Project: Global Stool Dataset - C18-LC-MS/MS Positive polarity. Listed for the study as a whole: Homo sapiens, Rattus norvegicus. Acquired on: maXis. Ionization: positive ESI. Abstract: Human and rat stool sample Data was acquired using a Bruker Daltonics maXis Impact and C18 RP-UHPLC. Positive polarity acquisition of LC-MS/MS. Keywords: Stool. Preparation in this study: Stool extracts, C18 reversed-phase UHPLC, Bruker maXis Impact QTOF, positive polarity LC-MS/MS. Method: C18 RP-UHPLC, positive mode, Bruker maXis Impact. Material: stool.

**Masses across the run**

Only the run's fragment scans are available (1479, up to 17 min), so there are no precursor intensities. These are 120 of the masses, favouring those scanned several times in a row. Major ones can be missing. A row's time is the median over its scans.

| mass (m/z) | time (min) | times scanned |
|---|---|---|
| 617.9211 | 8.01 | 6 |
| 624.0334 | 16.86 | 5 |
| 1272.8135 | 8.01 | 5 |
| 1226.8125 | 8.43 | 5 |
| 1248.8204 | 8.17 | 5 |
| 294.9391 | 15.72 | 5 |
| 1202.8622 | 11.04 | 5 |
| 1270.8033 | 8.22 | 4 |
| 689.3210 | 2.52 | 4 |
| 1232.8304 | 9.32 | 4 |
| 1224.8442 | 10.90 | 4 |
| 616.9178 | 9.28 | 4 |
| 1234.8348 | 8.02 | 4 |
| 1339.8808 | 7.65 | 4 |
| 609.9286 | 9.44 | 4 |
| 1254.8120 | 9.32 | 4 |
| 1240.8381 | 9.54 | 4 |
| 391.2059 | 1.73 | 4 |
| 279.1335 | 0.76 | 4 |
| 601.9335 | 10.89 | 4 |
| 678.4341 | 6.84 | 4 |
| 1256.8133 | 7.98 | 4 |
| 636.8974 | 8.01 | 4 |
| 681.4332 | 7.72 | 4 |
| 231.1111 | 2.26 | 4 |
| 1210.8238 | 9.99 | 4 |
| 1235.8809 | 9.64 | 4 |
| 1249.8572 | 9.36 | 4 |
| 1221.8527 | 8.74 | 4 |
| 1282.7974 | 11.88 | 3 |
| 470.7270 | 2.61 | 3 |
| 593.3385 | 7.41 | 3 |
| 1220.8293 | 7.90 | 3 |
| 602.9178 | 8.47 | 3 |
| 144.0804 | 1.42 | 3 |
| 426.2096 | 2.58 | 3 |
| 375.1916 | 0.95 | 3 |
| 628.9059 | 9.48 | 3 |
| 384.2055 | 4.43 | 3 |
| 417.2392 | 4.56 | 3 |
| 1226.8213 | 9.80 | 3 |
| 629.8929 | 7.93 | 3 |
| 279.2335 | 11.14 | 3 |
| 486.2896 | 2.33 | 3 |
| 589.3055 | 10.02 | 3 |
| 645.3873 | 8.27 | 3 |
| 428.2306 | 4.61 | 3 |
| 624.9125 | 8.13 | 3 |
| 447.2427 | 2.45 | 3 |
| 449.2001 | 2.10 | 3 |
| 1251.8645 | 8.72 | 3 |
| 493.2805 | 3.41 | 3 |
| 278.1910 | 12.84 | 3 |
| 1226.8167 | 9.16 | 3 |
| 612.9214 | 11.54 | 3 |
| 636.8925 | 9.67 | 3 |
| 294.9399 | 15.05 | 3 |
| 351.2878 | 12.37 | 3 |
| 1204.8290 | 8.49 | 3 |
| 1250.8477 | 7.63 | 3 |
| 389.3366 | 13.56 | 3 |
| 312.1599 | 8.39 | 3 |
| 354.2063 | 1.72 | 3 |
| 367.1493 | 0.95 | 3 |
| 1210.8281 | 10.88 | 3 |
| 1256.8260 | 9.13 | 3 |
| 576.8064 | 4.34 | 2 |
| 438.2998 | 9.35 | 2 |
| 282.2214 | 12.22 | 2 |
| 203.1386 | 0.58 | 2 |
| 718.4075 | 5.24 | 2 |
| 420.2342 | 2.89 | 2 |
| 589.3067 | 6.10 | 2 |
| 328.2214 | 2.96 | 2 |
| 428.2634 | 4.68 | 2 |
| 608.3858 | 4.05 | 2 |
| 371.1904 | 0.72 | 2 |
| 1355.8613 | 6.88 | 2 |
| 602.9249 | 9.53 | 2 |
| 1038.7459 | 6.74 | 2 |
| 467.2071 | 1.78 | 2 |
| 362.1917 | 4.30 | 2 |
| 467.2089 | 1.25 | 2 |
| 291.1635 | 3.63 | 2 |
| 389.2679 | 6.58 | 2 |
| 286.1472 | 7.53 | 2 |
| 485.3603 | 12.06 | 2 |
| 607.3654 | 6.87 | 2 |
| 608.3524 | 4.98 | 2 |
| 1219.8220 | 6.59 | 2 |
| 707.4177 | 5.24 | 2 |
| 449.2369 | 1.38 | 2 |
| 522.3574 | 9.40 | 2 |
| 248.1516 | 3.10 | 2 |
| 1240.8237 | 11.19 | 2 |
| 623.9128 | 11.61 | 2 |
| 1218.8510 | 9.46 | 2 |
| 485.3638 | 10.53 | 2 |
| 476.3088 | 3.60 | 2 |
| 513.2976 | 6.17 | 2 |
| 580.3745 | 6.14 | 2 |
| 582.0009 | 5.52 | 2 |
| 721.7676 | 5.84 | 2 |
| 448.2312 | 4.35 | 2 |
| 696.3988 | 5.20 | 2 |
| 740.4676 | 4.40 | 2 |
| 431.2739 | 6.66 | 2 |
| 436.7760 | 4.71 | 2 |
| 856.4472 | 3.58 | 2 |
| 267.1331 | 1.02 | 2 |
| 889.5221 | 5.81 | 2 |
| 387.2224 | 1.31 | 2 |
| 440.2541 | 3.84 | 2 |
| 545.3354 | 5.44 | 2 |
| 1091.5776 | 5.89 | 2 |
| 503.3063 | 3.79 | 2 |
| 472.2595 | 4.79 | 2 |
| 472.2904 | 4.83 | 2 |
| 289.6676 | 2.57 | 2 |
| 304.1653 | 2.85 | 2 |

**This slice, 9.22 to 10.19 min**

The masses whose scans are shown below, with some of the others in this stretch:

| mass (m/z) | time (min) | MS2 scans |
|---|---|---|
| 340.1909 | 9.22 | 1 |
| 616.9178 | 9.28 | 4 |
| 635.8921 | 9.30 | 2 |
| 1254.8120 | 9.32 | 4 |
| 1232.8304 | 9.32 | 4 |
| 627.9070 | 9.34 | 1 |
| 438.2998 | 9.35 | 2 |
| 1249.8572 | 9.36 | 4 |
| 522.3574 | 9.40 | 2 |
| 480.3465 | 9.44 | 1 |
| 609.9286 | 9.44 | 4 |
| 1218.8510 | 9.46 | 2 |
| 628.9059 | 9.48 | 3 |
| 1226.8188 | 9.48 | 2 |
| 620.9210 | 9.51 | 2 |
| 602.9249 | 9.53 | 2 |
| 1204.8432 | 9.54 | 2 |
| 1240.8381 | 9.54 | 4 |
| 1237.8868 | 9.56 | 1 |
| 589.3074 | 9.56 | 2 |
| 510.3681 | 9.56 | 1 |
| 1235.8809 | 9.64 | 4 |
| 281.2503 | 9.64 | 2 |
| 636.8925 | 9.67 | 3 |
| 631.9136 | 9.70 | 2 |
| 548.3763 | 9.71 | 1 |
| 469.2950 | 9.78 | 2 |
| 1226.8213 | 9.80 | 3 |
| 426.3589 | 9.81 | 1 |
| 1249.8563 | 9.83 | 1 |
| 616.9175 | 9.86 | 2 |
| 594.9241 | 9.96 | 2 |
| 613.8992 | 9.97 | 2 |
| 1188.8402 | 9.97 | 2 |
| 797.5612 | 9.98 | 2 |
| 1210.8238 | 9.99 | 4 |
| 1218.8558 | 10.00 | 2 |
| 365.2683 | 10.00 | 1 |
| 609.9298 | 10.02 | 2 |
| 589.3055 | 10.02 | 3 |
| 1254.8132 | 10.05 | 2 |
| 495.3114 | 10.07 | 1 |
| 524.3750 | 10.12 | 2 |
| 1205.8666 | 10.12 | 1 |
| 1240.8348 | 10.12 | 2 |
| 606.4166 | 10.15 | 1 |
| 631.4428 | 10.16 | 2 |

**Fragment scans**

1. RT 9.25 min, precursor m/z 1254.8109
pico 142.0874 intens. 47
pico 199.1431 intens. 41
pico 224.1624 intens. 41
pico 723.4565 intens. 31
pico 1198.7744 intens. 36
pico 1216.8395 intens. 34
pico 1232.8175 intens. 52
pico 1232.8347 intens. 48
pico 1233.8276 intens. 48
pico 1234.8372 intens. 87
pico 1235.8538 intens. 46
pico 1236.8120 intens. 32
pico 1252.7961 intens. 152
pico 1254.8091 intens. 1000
Best ion formula, uncertain: C62H109N11NaO14+. Another ion of the same compound would help confirm this.

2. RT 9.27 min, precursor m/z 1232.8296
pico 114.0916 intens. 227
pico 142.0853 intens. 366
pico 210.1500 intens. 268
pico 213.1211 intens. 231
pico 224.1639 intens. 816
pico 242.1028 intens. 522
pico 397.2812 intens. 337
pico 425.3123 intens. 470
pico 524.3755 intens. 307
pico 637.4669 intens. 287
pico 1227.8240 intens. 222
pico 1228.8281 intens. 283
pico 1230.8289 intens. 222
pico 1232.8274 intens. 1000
Likely formula C62H109N11O14 ([M+H]+, ion C62H110N11O14+).
Peak formulas, by exact mass:
  m/z 1232.8274 precursor
  m/z 210.1500 C12H20NO2+
  m/z 114.0916 C6H12NO+
Chance of each structure for C62H109N11O14 [M+H]+:
  cyclosporin A metabolite M1A, CCC1NC(=O)C(C(O)C(C)CC=CC(=O)O)N(C)C(=O)C(C(C)C)N(C)C(=O)C(CC(C)C)N(C)C(=O)C(CC(C)C)N(C)C(=O)C(C)NC(=O)C(C)NC(=O)C(CC(C)C)N(C)C(=O)C(C(C)C)NC(=O)C(CC(C)C)N(C)C(=O)CN(C)C1=O (0.34)
  CCC1NC(=O)C(C(OC(C)=O)C(C)CC=O)N(C)C(=O)C(C(C)C)N(C)C(=O)C(CC(C)C)N(C)C(=O)C(CC(C)C)N(C)C(=O)C(C)NC(=O)C(C)NC(=O)C(CC(C)C)N(C)C(=O)C(C(C)C)NC(=O)C(CC(C)C)N(C)C(=O)CN(C)C1=O (0.13)
  CC=CCC(C)C(O)C1C(=O)NC(CC(=O)O)C(=O)N(C)CC(=O)N(C)C(CC(C)C)C(=O)NC(C(C)C)C(=O)N(C)C(CC(C)C)C(=O)NC(C)C(=O)NC(C)C(=O)N(C)C(CC(C)C)C(=O)N(C)C(CC(C)C)C(=O)N(C)C(C(C)C)C(=O)N1C (0.08)
  CC=CCC(C)C(O)C1C(=O)NC(CC)C(=O)N(C)CC(=O)N(C)C(C(C)OC(C)=O)C(=O)NC(C(C)C)C(=O)N(C)C(CC(C)C)C(=O)NC(C)C(=O)NC(C)C(=O)N(C)C(CC(C)C)C(=O)N(C)C(CC(C)C)C(=O)N(C)C(C(C)C)C(=O)N1C (0.03)
  other (0.42)

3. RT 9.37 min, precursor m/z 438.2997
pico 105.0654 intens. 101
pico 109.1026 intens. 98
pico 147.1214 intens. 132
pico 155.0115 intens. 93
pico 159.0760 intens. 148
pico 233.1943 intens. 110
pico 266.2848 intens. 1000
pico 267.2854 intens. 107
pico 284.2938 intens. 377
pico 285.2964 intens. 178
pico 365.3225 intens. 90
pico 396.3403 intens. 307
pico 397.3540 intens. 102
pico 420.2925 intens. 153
A weak lead: LPE O-16:1, C21H44NO6P, [M+H]+.
Peak formulas, by exact mass:
  m/z 284.2938 C18H38NO+
  m/z 266.2848 C18H36N+
  m/z 109.1026 C8H13+

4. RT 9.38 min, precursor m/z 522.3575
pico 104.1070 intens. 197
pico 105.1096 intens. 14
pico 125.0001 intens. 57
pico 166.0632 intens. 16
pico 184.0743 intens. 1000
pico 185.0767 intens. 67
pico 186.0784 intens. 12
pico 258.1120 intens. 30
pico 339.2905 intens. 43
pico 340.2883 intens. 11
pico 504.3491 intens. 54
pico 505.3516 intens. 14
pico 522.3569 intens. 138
The ion is C26H53NO7P+. Likely class: Glycerophospholipids.
Peak formulas, by exact mass:
  m/z 522.3569 precursor
  m/z 504.3491 C26H51NO6P+
  m/z 339.2905 C21H39O3+
  m/z 125.0001 C2H6O4P+
  m/z 104.1070 C5H14NO+

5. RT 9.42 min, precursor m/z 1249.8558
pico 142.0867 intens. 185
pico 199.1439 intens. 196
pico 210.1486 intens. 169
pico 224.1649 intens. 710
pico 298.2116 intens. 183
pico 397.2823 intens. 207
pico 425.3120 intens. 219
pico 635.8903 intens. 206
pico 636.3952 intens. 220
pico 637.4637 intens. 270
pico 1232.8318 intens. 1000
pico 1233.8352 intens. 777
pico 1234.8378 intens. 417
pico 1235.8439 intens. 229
Comes out with scan 2, and together they fit one molecule, C62H109N11O14, as [M+H]+ there and [M+NH4]+ here. That would make the ion C62H113N12O14+.
Peak formulas, by exact mass:
  m/z 1232.8318 C62H110N11O14+
  m/z 224.1649 C13H22NO2+
  m/z 199.1439 C10H19N2O2+
  m/z 142.0867 C7H12NO2+

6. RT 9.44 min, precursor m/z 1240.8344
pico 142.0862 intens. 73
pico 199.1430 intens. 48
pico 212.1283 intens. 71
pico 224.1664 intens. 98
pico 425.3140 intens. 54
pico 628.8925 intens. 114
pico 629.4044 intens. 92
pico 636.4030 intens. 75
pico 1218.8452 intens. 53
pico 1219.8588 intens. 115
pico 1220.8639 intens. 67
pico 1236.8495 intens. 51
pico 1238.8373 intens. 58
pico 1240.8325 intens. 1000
The ion is C62H111N11NaO13+. Another ion of the same compound would help confirm this.

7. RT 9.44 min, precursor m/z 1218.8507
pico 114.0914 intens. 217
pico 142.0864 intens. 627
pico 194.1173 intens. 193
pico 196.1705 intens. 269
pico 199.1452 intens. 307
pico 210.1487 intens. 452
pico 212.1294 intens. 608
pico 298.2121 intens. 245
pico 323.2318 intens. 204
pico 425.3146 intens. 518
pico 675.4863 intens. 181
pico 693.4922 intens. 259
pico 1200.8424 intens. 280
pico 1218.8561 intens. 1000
Likely formula C62H111N11O13 ([M+H]+, ion C62H112N11O13+).
Peak formulas, by exact mass:
  m/z 1218.8561 precursor
  m/z 1200.8424 C62H110N11O12+
  m/z 212.1294 C11H18NO3+
  m/z 210.1487 C12H20NO2+
  m/z 199.1452 C10H19N2O2+
  m/z 196.1705 C12H22NO+
  m/z 194.1173 C11H16NO2+
  m/z 142.0864 C7H12NO2+
  m/z 114.0914 C6H12NO+
Chance of each structure for C62H111N11O13 [M+H]+:
  Cyclosporin C, CC=CCC(C)C(O)C1C(=O)NC(C(C)O)C(=O)N(C)CC(=O)N(C)C(CC(C)C)C(=O)NC(C(C)C)C(=O)N(C)C(CC(C)C)C(=O)NC(C)C(=O)NC(C)C(=O)N(C)C(CC(C)C)C(=O)N(C)C(CC(C)C)C(=O)N(C)C(C(C)C)C(=O)N1C (0.11)
  [8'-Hydroxy-MeBmt]1-CsA, CCC1NC(=O)C(C(O)C(C)CC=CCO)N(C)C(=O)C(C(C)C)N(C)C(=O)C(CC(C)C)N(C)C(=O)C(CC(C)C)N(C)C(=O)C(C)NC(=O)C(C)NC(=O)C(CC(C)C)N(C)C(=O)C(C(C)C)NC(=O)C(CC(C)C)N(C)C(=O)CN(C)C1=O (0.08)
  cyclosporin A metabolite M1, CC=CCC(C)C(O)C1C(=O)NC(CC)C(=O)N(C)CC(=O)N(C)C(CC(C)C)C(=O)NC(C(C)C)C(=O)N(C)C(CC(C)C)C(=O)NC(C)C(=O)NC(C)C(=O)N(C)C(CC(C)(C)O)C(=O)N(C)C(CC(C)C)C(=O)N(C)C(C(C)C)C(=O)N1C (0.07)
  CC=CCC(C)C(O)C1C(=O)NC(CC)C(=O)N(C)C(C)C(=O)N(C)C(C(C)CO)C(=O)NC(C(C)C)C(=O)N(C)C(CC(C)C)C(=O)NC(C)C(=O)NC(C)C(=O)N(C)C(CC(C)C)C(=O)N(C)C(CC(C)C)C(=O)N(C)C(C(C)C)C(=O)N1C (0.06)
  CC=CCC(C)C(O)C1C(=O)NC(CC)C(=O)N(C)CC(=O)N(C)C(CC(C)C)C(=O)NC(C(C)C)C(=O)N(C)C(CC(C)C)C(=O)NC(C)C(=O)NC(C)C(=O)N(C)C(CC(C)C)C(=O)N(C)C(CC(C)(C)O)C(=O)N(C)C(C(C)C)C(=O)N1C (0.06)
  other (0.62)

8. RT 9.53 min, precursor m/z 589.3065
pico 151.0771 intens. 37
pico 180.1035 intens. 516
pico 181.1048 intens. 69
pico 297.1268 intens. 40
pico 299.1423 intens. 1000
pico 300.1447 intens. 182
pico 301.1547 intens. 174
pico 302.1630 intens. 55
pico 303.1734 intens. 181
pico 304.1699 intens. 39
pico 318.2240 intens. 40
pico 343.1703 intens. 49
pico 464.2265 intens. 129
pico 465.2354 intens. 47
Tentatively C=CC1=C(C)C(Cc2[nH]c(Cc3[nH]c(C=C4NC(=O)C(C)=C4CC)c(C)c3CCC(=O)O)c(CCC(=O)O)c2C)NC1=O or a related isomer (C33H40N4O6, [M+H]+).
Peak formulas, by exact mass:
  m/z 465.2354 C27H33N2O5+
  m/z 464.2265 C31H30NO3+
  m/z 343.1703 C24H23O2+
  m/z 301.1547 C17H21N2O3+
  m/z 180.1035 C10H14NO2+

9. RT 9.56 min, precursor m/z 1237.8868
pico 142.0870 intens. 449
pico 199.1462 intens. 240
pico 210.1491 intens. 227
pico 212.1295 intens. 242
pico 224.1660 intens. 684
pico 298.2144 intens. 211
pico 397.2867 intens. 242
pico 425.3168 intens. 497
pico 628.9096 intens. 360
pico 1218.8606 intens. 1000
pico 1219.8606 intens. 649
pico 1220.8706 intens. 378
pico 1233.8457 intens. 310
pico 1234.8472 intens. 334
Likely Cyclosporin C, CC=CCC(C)C(O)C1C(=O)NC(C(C)O)C(=O)N(C)CC(=O)N(C)C(CC(C)C)C(=O)NC(C(C)C)C(=O)N(C)C(CC(C)C)C(=O)NC(C)C(=O)NC(C)C(=O)N(C)C(CC(C)C)C(=O)N(C)C(CC(C)C)C(=O)N(C)C(C(C)C)C(=O)N1C or a close isomer (C62H111N11O13, [M+NH4]+). What was isolated is the M+2 isotope of that ion.

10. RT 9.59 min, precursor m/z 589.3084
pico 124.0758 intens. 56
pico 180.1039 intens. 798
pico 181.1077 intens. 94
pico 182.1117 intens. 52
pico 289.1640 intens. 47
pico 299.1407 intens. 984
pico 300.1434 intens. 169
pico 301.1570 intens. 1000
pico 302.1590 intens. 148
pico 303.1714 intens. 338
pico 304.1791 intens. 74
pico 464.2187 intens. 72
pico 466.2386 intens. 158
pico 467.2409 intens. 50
Likely formula C33H40N4O6 ([M+H]+, ion C33H41N4O6+).
Peak formulas, by exact mass:
  m/z 304.1791 C20H22N3+
  m/z 182.1117 C5H16N3O4+
  m/z 180.1039 C10H14NO2+
  m/z 124.0758 C7H10NO+

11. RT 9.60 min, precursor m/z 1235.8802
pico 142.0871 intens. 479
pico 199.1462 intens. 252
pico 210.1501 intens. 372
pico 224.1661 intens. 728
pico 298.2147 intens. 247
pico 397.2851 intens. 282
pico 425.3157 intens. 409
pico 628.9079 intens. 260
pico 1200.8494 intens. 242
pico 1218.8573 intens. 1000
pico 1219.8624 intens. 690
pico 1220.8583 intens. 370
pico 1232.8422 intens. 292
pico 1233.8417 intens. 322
Likely Cyclosporin C, CC=CCC(C)C(O)C1C(=O)NC(C(C)O)C(=O)N(C)CC(=O)N(C)C(CC(C)C)C(=O)NC(C(C)C)C(=O)N(C)C(CC(C)C)C(=O)NC(C)C(=O)NC(C)C(=O)N(C)C(CC(C)C)C(=O)N(C)C(CC(C)C)C(=O)N(C)C(C(C)C)C(=O)N1C or a close isomer (C62H111N11O13, [M+NH4]+).
Peak formulas, by exact mass:
  m/z 1218.8573 C62H112N11O13+
  m/z 224.1661 C13H22NO2+
  m/z 210.1501 C12H20NO2+
  m/z 142.0871 C7H12NO2+
Chance of each structure for C62H111N11O13 [M+NH4]+:
  Cyclosporin C, CC=CCC(C)C(O)C1C(=O)NC(C(C)O)C(=O)N(C)CC(=O)N(C)C(CC(C)C)C(=O)NC(C(C)C)C(=O)N(C)C(CC(C)C)C(=O)NC(C)C(=O)NC(C)C(=O)N(C)C(CC(C)C)C(=O)N(C)C(CC(C)C)C(=O)N(C)C(C(C)C)C(=O)N1C (0.43)
  [8'-Hydroxy-MeBmt]1-CsA, CCC1NC(=O)C(C(O)C(C)CC=CCO)N(C)C(=O)C(C(C)C)N(C)C(=O)C(CC(C)C)N(C)C(=O)C(CC(C)C)N(C)C(=O)C(C)NC(=O)C(C)NC(=O)C(CC(C)C)N(C)C(=O)C(C(C)C)NC(=O)C(CC(C)C)N(C)C(=O)CN(C)C1=O (0.05)
  other (0.52)

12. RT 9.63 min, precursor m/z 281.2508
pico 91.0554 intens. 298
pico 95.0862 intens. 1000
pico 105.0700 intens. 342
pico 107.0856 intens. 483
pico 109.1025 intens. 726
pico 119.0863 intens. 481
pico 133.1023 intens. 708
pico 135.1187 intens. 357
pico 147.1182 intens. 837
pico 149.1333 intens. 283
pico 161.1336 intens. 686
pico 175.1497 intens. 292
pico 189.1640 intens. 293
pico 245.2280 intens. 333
Best ion formula, uncertain: C18H33O2+. A better scan would help confirm this.
Peak formulas, by exact mass:
  m/z 245.2280 C18H29+
  m/z 149.1333 C11H17+
  m/z 147.1182 C11H15+
  m/z 133.1023 C10H13+
  m/z 119.0863 C9H11+
  m/z 109.1025 C8H13+
  m/z 107.0856 C8H11+
  m/z 105.0700 C8H9+
  m/z 95.0862 C7H11+
  m/z 91.0554 C7H7+

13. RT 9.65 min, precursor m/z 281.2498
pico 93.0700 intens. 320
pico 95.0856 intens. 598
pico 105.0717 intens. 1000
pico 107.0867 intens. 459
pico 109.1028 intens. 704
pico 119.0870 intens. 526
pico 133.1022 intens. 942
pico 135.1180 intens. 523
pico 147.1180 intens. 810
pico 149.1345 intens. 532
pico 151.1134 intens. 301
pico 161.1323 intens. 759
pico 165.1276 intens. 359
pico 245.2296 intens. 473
Best ion formula, uncertain: C18H33O2+. A better scan would help confirm this.
Peak formulas, by exact mass:
  m/z 165.1276 C11H17O+
  m/z 151.1134 C10H15O+
  m/z 147.1180 C11H15+
  m/z 135.1180 C10H15+
  m/z 133.1022 C10H13+
  m/z 119.0870 C9H11+
  m/z 109.1028 C8H13+
  m/z 107.0867 C8H11+
  m/z 105.0717 C8H9+
  m/z 95.0856 C7H11+
  m/z 93.0700 C7H9+

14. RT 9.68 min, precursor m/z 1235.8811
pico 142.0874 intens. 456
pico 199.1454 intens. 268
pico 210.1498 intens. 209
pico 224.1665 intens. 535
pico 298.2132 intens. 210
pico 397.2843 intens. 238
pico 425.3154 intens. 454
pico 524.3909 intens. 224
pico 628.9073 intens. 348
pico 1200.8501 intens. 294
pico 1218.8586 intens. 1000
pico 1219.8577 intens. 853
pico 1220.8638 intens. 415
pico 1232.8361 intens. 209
Likely Cyclosporin C, CC=CCC(C)C(O)C1C(=O)NC(C(C)O)C(=O)N(C)CC(=O)N(C)C(CC(C)C)C(=O)NC(C(C)C)C(=O)N(C)C(CC(C)C)C(=O)NC(C)C(=O)NC(C)C(=O)N(C)C(CC(C)C)C(=O)N(C)C(CC(C)C)C(=O)N(C)C(C(C)C)C(=O)N1C or a close isomer (C62H111N11O13, [M+NH4]+).
Peak formulas, by exact mass:
  m/z 224.1665 C13H22NO2+
  m/z 210.1498 C12H20NO2+
  m/z 199.1454 C10H19N2O2+
  m/z 142.0874 C7H12NO2+
Chance of each structure for C62H111N11O13 [M+NH4]+:
  Cyclosporin C, CC=CCC(C)C(O)C1C(=O)NC(C(C)O)C(=O)N(C)CC(=O)N(C)C(CC(C)C)C(=O)NC(C(C)C)C(=O)N(C)C(CC(C)C)C(=O)NC(C)C(=O)NC(C)C(=O)N(C)C(CC(C)C)C(=O)N(C)C(CC(C)C)C(=O)N(C)C(C(C)C)C(=O)N1C (0.43)
  [8'-Hydroxy-MeBmt]1-CsA, CCC1NC(=O)C(C(O)C(C)CC=CCO)N(C)C(=O)C(C(C)C)N(C)C(=O)C(CC(C)C)N(C)C(=O)C(CC(C)C)N(C)C(=O)C(C)NC(=O)C(C)NC(=O)C(CC(C)C)N(C)C(=O)C(C(C)C)NC(=O)C(CC(C)C)N(C)C(=O)CN(C)C1=O (0.05)
  other (0.52)

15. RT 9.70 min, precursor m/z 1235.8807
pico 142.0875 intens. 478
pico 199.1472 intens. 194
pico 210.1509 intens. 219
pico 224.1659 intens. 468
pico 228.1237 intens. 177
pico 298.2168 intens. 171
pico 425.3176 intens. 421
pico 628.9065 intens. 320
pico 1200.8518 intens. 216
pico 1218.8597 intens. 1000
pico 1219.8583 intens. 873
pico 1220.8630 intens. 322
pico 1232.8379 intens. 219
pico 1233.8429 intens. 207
Likely Cyclosporin C, CC=CCC(C)C(O)C1C(=O)NC(C(C)O)C(=O)N(C)CC(=O)N(C)C(CC(C)C)C(=O)NC(C(C)C)C(=O)N(C)C(CC(C)C)C(=O)NC(C)C(=O)NC(C)C(=O)N(C)C(CC(C)C)C(=O)N(C)C(CC(C)C)C(=O)N(C)C(C(C)C)C(=O)N1C or a close isomer (C62H111N11O13, [M+NH4]+).
Peak formulas, by exact mass:
  m/z 224.1659 C13H22NO2+
  m/z 210.1509 C12H20NO2+
  m/z 199.1472 C15H19+
  m/z 142.0875 C7H12NO2+
Chance of each structure for C62H111N11O13 [M+NH4]+:
  Cyclosporin C, CC=CCC(C)C(O)C1C(=O)NC(C(C)O)C(=O)N(C)CC(=O)N(C)C(CC(C)C)C(=O)NC(C(C)C)C(=O)N(C)C(CC(C)C)C(=O)NC(C)C(=O)NC(C)C(=O)N(C)C(CC(C)C)C(=O)N(C)C(CC(C)C)C(=O)N(C)C(C(C)C)C(=O)N1C (0.42)
  [8'-Hydroxy-MeBmt]1-CsA, CCC1NC(=O)C(C(O)C(C)CC=CCO)N(C)C(=O)C(C(C)C)N(C)C(=O)C(CC(C)C)N(C)C(=O)C(CC(C)C)N(C)C(=O)C(C)NC(=O)C(C)NC(=O)C(CC(C)C)N(C)C(=O)C(C(C)C)NC(=O)C(CC(C)C)N(C)C(=O)CN(C)C1=O (0.05)
  other (0.53)

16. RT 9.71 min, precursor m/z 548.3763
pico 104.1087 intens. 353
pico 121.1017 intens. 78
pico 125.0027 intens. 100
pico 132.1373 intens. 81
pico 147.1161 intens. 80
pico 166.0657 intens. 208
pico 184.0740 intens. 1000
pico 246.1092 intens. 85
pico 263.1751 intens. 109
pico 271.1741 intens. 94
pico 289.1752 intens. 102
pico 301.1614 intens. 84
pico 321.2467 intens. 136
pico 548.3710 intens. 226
A weak lead: LPC 20:2, C28H54NO7P, [M+H]+.
Peak formulas, by exact mass:
  m/z 548.3710 precursor
  m/z 263.1751 C13H28O3P+
  m/z 246.1092 C7H21NO6P+
  m/z 166.0657 C12H8N+
  m/z 147.1161 C11H15+
  m/z 132.1373 C7H18NO+
  m/z 121.1017 C9H13+
  m/z 104.1087 C5H14NO+

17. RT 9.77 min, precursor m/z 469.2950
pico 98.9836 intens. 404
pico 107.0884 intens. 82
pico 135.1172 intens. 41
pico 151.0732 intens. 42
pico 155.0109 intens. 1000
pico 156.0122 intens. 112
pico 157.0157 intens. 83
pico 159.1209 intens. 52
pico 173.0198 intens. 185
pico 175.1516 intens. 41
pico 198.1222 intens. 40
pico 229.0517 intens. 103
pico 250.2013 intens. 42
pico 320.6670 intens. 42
A weak lead: LPG O-16:1, C22H45O8P, [M+H]+. A better scan would help confirm this.
Peak formulas, by exact mass:
  m/z 173.0198 C3H10O6P+
  m/z 135.1172 C10H15+
  m/z 98.9836 H4O4P+

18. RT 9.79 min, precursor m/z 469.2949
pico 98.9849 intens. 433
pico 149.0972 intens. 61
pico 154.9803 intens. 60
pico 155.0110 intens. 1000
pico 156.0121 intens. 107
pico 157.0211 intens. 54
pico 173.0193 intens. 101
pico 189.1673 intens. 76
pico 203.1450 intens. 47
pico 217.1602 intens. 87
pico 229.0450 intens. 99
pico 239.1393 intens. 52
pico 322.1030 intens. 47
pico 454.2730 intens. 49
A weak lead: LPG O-16:1, C22H45O8P, [M+H]+. A better scan would help confirm this.
Peak formulas, by exact mass:
  m/z 239.1393 C10H24O4P+
  m/z 229.0450 C6H14O7P+
  m/z 217.1602 C15H21O+
  m/z 203.1450 C14H19O+
  m/z 173.0193 C3H10O6P+
  m/z 149.0972 C10H13O+
  m/z 98.9849 H4O4P+

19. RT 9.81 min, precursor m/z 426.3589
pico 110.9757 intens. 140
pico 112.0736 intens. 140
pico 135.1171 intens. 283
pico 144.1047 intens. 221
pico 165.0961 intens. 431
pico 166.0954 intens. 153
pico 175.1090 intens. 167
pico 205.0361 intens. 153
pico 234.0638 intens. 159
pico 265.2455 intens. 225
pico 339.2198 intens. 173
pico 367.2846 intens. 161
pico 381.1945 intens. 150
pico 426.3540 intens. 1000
The ion is C25H48NO4+. A better scan would help confirm this. Much of the strong signal is not assigned to this ion.

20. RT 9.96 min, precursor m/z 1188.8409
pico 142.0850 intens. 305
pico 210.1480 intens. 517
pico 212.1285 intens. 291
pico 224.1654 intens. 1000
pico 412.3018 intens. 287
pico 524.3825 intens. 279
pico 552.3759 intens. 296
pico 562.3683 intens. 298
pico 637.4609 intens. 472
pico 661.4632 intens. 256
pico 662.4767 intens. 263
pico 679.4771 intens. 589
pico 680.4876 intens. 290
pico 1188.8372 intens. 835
Best ion formula, uncertain: C61H110N11O12+.
Peak formulas, by exact mass:
  m/z 1188.8372 precursor
  m/z 224.1654 C13H22NO2+
  m/z 212.1285 C11H18NO3+
Chance of each structure for C61H109N11O12 [M+H]+:
  Cyclosporin B, CC=CCC(C)C(O)C1C(=O)NC(C)C(=O)N(C)CC(=O)N(C)C(CC(C)C)C(=O)NC(C(C)C)C(=O)N(C)C(CC(C)C)C(=O)NC(C)C(=O)NC(C)C(=O)N(C)C(CC(C)C)C(=O)N(C)C(CC(C)C)C(=O)N(C)C(C(C)C)C(=O)N1C (0.08)
  cyclosporin A metabolite M21, CC=CCC(C)C(O)C1C(=O)NC(CC)C(=O)N(C)CC(=O)NC(CC(C)C)C(=O)NC(C(C)C)C(=O)N(C)C(CC(C)C)C(=O)NC(C)C(=O)NC(C)C(=O)N(C)C(CC(C)C)C(=O)N(C)C(CC(C)C)C(=O)N(C)C(C(C)C)C(=O)N1C (0.05)
  CC=CCC(C)C(O)C1C(O)=NC(CC)C(=O)N(C)CC(=O)N(C)C(CC(C)C)C(O)=NC(C(C)C)C(O)=NC(CC(C)C)C(O)=NC(C)C(O)=NC(C)C(=O)N(C)C(CC(C)C)C(=O)N(C)C(CC(C)C)C(=O)N(C)C(C(C)C)C(=O)N1C (0.04)
  CCC1NC(=O)C(CC(C)CC=O)N(C)C(=O)C(C(C)C)N(C)C(=O)C(CC(C)C)N(C)C(=O)C(CC(C)C)N(C)C(=O)C(C)NC(=O)C(C)NC(=O)C(CCC(C)C)N(C)C(=O)C(C(C)C)NC(=O)C(CC(C)C)N(C)C(=O)CN(C)C1=O (0.04)
  other (0.79)

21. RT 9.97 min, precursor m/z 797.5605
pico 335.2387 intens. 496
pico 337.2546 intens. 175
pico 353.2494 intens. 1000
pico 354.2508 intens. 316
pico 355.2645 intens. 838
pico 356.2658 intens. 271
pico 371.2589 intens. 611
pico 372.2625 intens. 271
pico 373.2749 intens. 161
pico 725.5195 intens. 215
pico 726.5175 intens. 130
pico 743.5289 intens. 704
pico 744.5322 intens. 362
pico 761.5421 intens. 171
Best ion formula, uncertain: C48H77O9+.
Peak formulas, by exact mass:
  m/z 761.5421 C48H73O7+
  m/z 743.5289 C48H71O6+
  m/z 725.5195 C48H69O5+
  m/z 373.2749 C24H37O3+
  m/z 371.2589 C24H35O3+
  m/z 355.2645 C24H35O2+
Chance of each structure for C48H76O9 [M+H]+:
  CC(CCC(=O)OC1CCC2(C)C(C1)CC(O)C1C2CC(O)C2(C)C(C(C)CCC(=O)O)CCC12)C1CCC2C3C(=O)CC4CC(O)CCC4(C)C3CC(O)C12C (in silico) (0.19)
  other (0.81)

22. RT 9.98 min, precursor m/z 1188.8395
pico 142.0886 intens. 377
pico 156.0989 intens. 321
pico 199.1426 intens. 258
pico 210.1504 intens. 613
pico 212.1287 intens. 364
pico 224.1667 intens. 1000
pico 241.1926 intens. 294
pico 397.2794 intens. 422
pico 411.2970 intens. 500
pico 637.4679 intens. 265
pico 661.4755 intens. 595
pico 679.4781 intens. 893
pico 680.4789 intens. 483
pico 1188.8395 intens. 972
Best ion formula, uncertain: C61H110N11O12+.
Peak formulas, by exact mass:
  m/z 1188.8395 precursor
  m/z 224.1667 C13H22NO2+
  m/z 212.1287 C11H18NO3+
  m/z 210.1504 C12H20NO2+
Chance of each structure for C61H109N11O12 [M+H]+:
  Cyclosporin B, CC=CCC(C)C(O)C1C(=O)NC(C)C(=O)N(C)CC(=O)N(C)C(CC(C)C)C(=O)NC(C(C)C)C(=O)N(C)C(CC(C)C)C(=O)NC(C)C(=O)NC(C)C(=O)N(C)C(CC(C)C)C(=O)N(C)C(CC(C)C)C(=O)N(C)C(C(C)C)C(=O)N1C (0.16)
  CCC1NC(=O)C(CC(C)CC=O)N(C)C(=O)C(C(C)C)N(C)C(=O)C(CC(C)C)N(C)C(=O)C(CC(C)C)N(C)C(=O)C(C)NC(=O)C(C)NC(=O)C(CCC(C)C)N(C)C(=O)C(C(C)C)NC(=O)C(CC(C)C)N(C)C(=O)CN(C)C1=O (0.04)
  CC=CCC(C)C(O)C1N=C(O)C(C(C)C)N(C)C(=O)C(CC(C)C)N(C)C(=O)C(CC(C)C)N(C)C(=O)C(C)N=C(O)C(C)N=C(O)C(CC(C)C)N(C)C(=O)C(C(C)C)N=C(O)C(CC(C)C)N(C)C(=O)CN(C)C(=O)C(CC)N=C1O (0.03)
  Cyclosporin E, CC=CCC(C)C(O)C1C(=O)NC(CC)C(=O)N(C)CC(=O)N(C)C(CC(C)C)C(=O)NC(C(C)C)C(=O)N(C)C(CC(C)C)C(=O)NC(C)C(=O)NC(C)C(=O)N(C)C(CC(C)C)C(=O)N(C)C(CC(C)C)C(=O)NC(C(C)C)C(=O)N1C (0.03)
  cyclosporin A metabolite M21, CC=CCC(C)C(O)C1C(=O)NC(CC)C(=O)N(C)CC(=O)NC(CC(C)C)C(=O)NC(C(C)C)C(=O)N(C)C(CC(C)C)C(=O)NC(C)C(=O)NC(C)C(=O)N(C)C(CC(C)C)C(=O)N(C)C(CC(C)C)C(=O)N(C)C(C(C)C)C(=O)N1C (0.03)
  other (0.71)

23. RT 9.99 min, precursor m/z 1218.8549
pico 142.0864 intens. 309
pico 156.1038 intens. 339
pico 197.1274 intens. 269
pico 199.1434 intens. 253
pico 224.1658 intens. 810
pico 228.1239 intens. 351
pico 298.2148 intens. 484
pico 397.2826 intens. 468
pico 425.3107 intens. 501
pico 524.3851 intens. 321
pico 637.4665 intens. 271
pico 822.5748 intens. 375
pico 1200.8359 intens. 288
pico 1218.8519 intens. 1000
Tentatively Cyclosporin C, CC=CCC(C)C(O)C1C(=O)NC(C(C)O)C(=O)N(C)CC(=O)N(C)C(CC(C)C)C(=O)NC(C(C)C)C(=O)N(C)C(CC(C)C)C(=O)NC(C)C(=O)NC(C)C(=O)N(C)C(CC(C)C)C(=O)N(C)C(CC(C)C)C(=O)N(C)C(C(C)C)C(=O)N1C or a related isomer (C62H111N11O13, [M+H]+).
Peak formulas, by exact mass:
  m/z 1218.8519 precursor
  m/z 1200.8359 C62H110N11O12+
  m/z 224.1658 C13H22NO2+
  m/z 142.0864 C7H12NO2+

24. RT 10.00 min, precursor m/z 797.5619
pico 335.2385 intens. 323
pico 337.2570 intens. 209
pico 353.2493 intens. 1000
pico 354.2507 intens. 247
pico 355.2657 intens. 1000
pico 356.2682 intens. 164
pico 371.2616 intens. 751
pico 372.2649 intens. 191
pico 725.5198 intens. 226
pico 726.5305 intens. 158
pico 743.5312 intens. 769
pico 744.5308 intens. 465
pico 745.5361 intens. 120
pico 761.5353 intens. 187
Best ion formula, uncertain: C48H77O9+.
Peak formulas, by exact mass:
  m/z 761.5353 C48H73O7+
  m/z 743.5312 C48H71O6+
  m/z 725.5198 C48H69O5+
  m/z 371.2616 C24H35O3+
  m/z 355.2657 C24H35O2+
  m/z 337.2570 C17H37O6+
  m/z 335.2385 C24H31O+
Chance of each structure for C48H76O9 [M+H]+:
  CC(CCC(=O)OC1CCC2(C)C(C1)CC(O)C1C2CC(O)C2(C)C(C(C)CCC(=O)O)CCC12)C1CCC2C3C(=O)CC4CC(O)CCC4(C)C3CC(O)C12C (in silico) (0.19)
  other (0.81)

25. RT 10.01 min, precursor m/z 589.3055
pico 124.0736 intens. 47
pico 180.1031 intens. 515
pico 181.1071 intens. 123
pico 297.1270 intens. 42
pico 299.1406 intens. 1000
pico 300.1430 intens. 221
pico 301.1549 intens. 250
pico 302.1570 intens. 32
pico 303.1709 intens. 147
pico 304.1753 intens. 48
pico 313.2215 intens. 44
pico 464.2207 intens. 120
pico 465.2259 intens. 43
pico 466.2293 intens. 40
Tentatively C=CC1=C(C)C(Cc2[nH]c(Cc3[nH]c(C=C4NC(=O)C(C)=C4CC)c(C)c3CCC(=O)O)c(CCC(=O)O)c2C)NC1=O or a related isomer (C33H40N4O6, [M+H]+).
Peak formulas, by exact mass:
  m/z 466.2293 C26H32N3O5+
  m/z 313.2215 C15H29N4O3+
  m/z 301.1549 C17H21N2O3+
  m/z 297.1270 C22H17O+
  m/z 180.1031 C10H14NO2+

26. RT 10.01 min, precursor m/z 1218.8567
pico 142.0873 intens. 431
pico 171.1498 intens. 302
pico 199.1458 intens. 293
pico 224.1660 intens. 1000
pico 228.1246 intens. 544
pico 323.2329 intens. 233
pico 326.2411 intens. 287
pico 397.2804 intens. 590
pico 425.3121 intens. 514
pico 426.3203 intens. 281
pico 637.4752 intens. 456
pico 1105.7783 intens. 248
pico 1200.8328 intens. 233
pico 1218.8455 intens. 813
Tentatively Cyclosporin C, CC=CCC(C)C(O)C1C(=O)NC(C(C)O)C(=O)N(C)CC(=O)N(C)C(CC(C)C)C(=O)NC(C(C)C)C(=O)N(C)C(CC(C)C)C(=O)NC(C)C(=O)NC(C)C(=O)N(C)C(CC(C)C)C(=O)N(C)C(CC(C)C)C(=O)N(C)C(C(C)C)C(=O)N1C or a related isomer (C62H111N11O13, [M+H]+).
Peak formulas, by exact mass:
  m/z 1218.8455 precursor
  m/z 1200.8328 C62H110N11O12+
  m/z 224.1660 C13H22NO2+
  m/z 171.1498 C9H19N2O+
  m/z 142.0873 C7H12NO2+

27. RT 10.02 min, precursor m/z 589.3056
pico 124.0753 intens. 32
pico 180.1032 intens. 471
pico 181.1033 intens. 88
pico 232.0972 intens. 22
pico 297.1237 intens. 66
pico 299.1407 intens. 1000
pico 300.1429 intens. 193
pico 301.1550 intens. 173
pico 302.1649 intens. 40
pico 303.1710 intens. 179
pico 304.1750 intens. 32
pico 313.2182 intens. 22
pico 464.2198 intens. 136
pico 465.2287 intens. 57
Tentatively C=CC1=C(C)C(Cc2[nH]c(Cc3[nH]c(C=C4NC(=O)C(C)=C4CC)c(C)c3CCC(=O)O)c(CCC(=O)O)c2C)NC1=O or a related isomer (C33H40N4O6, [M+H]+).
Peak formulas, by exact mass:
  m/z 465.2287 C28H33O6+
  m/z 302.1649 C20H20N3+
  m/z 297.1237 C17H17N2O3+
  m/z 181.1033 C14H13+
  m/z 180.1032 C10H14NO2+

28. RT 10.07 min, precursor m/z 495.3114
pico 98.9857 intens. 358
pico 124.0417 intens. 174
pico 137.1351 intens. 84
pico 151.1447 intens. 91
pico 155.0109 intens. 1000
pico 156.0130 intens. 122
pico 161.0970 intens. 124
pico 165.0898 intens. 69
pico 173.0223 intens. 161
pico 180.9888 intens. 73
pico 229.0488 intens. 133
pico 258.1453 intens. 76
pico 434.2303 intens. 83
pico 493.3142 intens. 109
Best ion formula, uncertain: C24H48O8P+. A better scan would help confirm this.
Peak formulas, by exact mass:
  m/z 180.9888 C4H6O6P+
  m/z 165.0898 C10H13O2+
  m/z 161.0970 C11H13O+
  m/z 98.9857 H4O4P+

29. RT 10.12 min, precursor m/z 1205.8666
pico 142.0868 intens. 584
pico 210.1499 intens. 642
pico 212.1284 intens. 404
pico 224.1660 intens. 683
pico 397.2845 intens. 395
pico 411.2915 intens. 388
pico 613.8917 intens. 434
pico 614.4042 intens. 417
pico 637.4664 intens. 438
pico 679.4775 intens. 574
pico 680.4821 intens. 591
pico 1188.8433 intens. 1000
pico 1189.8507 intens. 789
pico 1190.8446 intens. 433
Best ion formula, uncertain: C61H113N12O12+.
Peak formulas, by exact mass:
  m/z 1188.8433 C61H110N11O12+
  m/z 224.1660 C13H22NO2+
  m/z 212.1284 C11H18NO3+
  m/z 210.1499 C12H20NO2+
  m/z 142.0868 C7H12NO2+
Chance of each structure for C61H109N11O12 [M+NH4]+:
  Cyclosporin B, CC=CCC(C)C(O)C1C(=O)NC(C)C(=O)N(C)CC(=O)N(C)C(CC(C)C)C(=O)NC(C(C)C)C(=O)N(C)C(CC(C)C)C(=O)NC(C)C(=O)NC(C)C(=O)N(C)C(CC(C)C)C(=O)N(C)C(CC(C)C)C(=O)N(C)C(C(C)C)C(=O)N1C (0.23)
  cyclosporin A metabolite M21, CC=CCC(C)C(O)C1C(=O)NC(CC)C(=O)N(C)CC(=O)NC(CC(C)C)C(=O)NC(C(C)C)C(=O)N(C)C(CC(C)C)C(=O)NC(C)C(=O)NC(C)C(=O)N(C)C(CC(C)C)C(=O)N(C)C(CC(C)C)C(=O)N(C)C(C(C)C)C(=O)N1C (0.08)
  CC=CCC(C)C(O)C1N=C(O)C(C(C)C)N(C)C(=O)C(CC(C)C)N(C)C(=O)C(CC(C)C)N(C)C(=O)C(C)N=C(O)C(C)N=C(O)C(CC(C)C)N(C)C(=O)C(C(C)C)N=C(O)C(CC(C)C)N(C)C(=O)CN(C)C(=O)C(CC)N=C1O (0.05)
  other (0.64)

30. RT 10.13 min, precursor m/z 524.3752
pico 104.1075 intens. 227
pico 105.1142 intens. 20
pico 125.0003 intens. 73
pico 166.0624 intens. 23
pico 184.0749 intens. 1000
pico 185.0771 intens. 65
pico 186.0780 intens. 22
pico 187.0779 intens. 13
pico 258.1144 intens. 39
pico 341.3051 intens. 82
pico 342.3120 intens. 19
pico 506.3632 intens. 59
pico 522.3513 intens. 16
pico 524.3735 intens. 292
The ion is C26H55NO7P+.
Peak formulas, by exact mass:
  m/z 524.3735 precursor
  m/z 506.3632 C26H53NO6P+
  m/z 341.3051 C21H41O3+
  m/z 125.0003 C2H6O4P+
  m/z 104.1075 C5H14NO+

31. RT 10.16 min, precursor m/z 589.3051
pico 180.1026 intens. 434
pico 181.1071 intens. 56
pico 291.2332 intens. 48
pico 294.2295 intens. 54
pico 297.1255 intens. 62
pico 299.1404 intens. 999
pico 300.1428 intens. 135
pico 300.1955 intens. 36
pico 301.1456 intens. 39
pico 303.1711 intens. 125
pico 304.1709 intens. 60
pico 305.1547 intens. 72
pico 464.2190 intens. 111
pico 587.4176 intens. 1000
Likely formula C33H40N4O6 ([M+H]+, ion C33H41N4O6+). A better scan would help confirm this.
Peak formulas, by exact mass:
  m/z 305.1547 C21H21O2+
  m/z 304.1709 C21H22NO+
  m/z 291.2332 C19H31O2+
  m/z 180.1026 C10H14NO2+

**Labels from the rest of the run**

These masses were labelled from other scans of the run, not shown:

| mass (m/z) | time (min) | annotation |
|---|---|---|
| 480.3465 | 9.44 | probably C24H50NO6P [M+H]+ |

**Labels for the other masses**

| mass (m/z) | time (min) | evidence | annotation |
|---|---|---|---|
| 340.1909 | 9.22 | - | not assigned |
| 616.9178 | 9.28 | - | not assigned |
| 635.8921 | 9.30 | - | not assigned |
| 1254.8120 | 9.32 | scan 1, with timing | probably [M+Na]+ of the molecule that gives 1232.8304 (C62H109N11O14) |
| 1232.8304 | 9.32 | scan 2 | probably C62H109N11O14 [M+H]+ |
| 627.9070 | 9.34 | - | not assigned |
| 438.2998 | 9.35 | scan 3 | tentatively LPE O-16:1, C21H44NO6P [M+H]+ |
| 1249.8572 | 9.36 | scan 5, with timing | probably [M+NH4]+ of the molecule that gives 1232.8304 (C62H109N11O14) |
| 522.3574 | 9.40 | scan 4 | C26H53NO7P+ |
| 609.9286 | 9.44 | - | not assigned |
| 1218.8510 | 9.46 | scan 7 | probably C62H111N11O13 [M+H]+ |
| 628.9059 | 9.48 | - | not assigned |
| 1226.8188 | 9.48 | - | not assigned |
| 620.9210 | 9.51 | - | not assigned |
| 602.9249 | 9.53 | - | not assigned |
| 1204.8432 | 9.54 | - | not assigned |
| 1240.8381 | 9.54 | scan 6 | probably C62H111N11NaO13+ |
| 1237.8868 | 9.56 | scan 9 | perhaps an isotope peak of C62H115N12O13+ |
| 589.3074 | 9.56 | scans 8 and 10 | tentatively C=CC1=C(C)C(Cc2[nH]c(Cc3[nH]c(C=C4NC(=O)C(C)=C4CC)c(C)c3CCC(=O)O)c(CCC(=O)O)c2C)NC1=O or an isomer, C33H40N4O6 [M+H]+ |
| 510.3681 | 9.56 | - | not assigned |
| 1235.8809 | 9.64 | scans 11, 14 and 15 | likely Cyclosporin C or an isomer, C62H111N11O13 [M+NH4]+ |
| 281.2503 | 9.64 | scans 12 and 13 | tentatively C18H33O2+ |
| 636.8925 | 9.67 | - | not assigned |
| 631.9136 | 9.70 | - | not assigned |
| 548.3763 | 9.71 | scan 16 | tentatively LPC 20:2, C28H54NO7P [M+H]+ |
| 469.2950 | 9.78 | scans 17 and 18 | tentatively LPG O-16:1, C22H45O8P [M+H]+ |
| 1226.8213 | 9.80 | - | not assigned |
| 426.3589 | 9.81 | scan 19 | probably C25H48NO4+ (the spectrum may be mixed) |
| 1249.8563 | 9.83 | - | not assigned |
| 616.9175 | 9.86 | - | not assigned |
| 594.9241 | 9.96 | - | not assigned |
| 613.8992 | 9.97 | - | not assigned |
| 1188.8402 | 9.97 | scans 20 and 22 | tentatively C61H110N11O12+ |
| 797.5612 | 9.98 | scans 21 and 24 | tentatively C48H77O9+ |
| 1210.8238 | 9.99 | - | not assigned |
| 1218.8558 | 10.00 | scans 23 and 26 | tentatively Cyclosporin C or an isomer, C62H111N11O13 [M+H]+ |
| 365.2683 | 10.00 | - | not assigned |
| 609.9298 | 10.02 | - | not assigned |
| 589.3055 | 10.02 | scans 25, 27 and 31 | tentatively C=CC1=C(C)C(Cc2[nH]c(Cc3[nH]c(C=C4NC(=O)C(C)=C4CC)c(C)c3CCC(=O)O)c(CCC(=O)O)c2C)NC1=O or an isomer, C33H40N4O6 [M+H]+ |
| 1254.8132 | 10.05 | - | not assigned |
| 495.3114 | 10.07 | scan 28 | tentatively C24H48O8P+ |
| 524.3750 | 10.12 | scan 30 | C26H55NO7P+ |
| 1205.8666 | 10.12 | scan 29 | tentatively C61H113N12O12+ |
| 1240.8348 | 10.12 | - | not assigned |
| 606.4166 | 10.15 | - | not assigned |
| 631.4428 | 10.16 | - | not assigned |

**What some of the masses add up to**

- At 9.32 min, 3 masses probably come from one molecule, C62H109N11O14: 1232.8304 [M+H]+, 1254.8120 [M+Na]+ and 1249.8572 [M+NH4]+.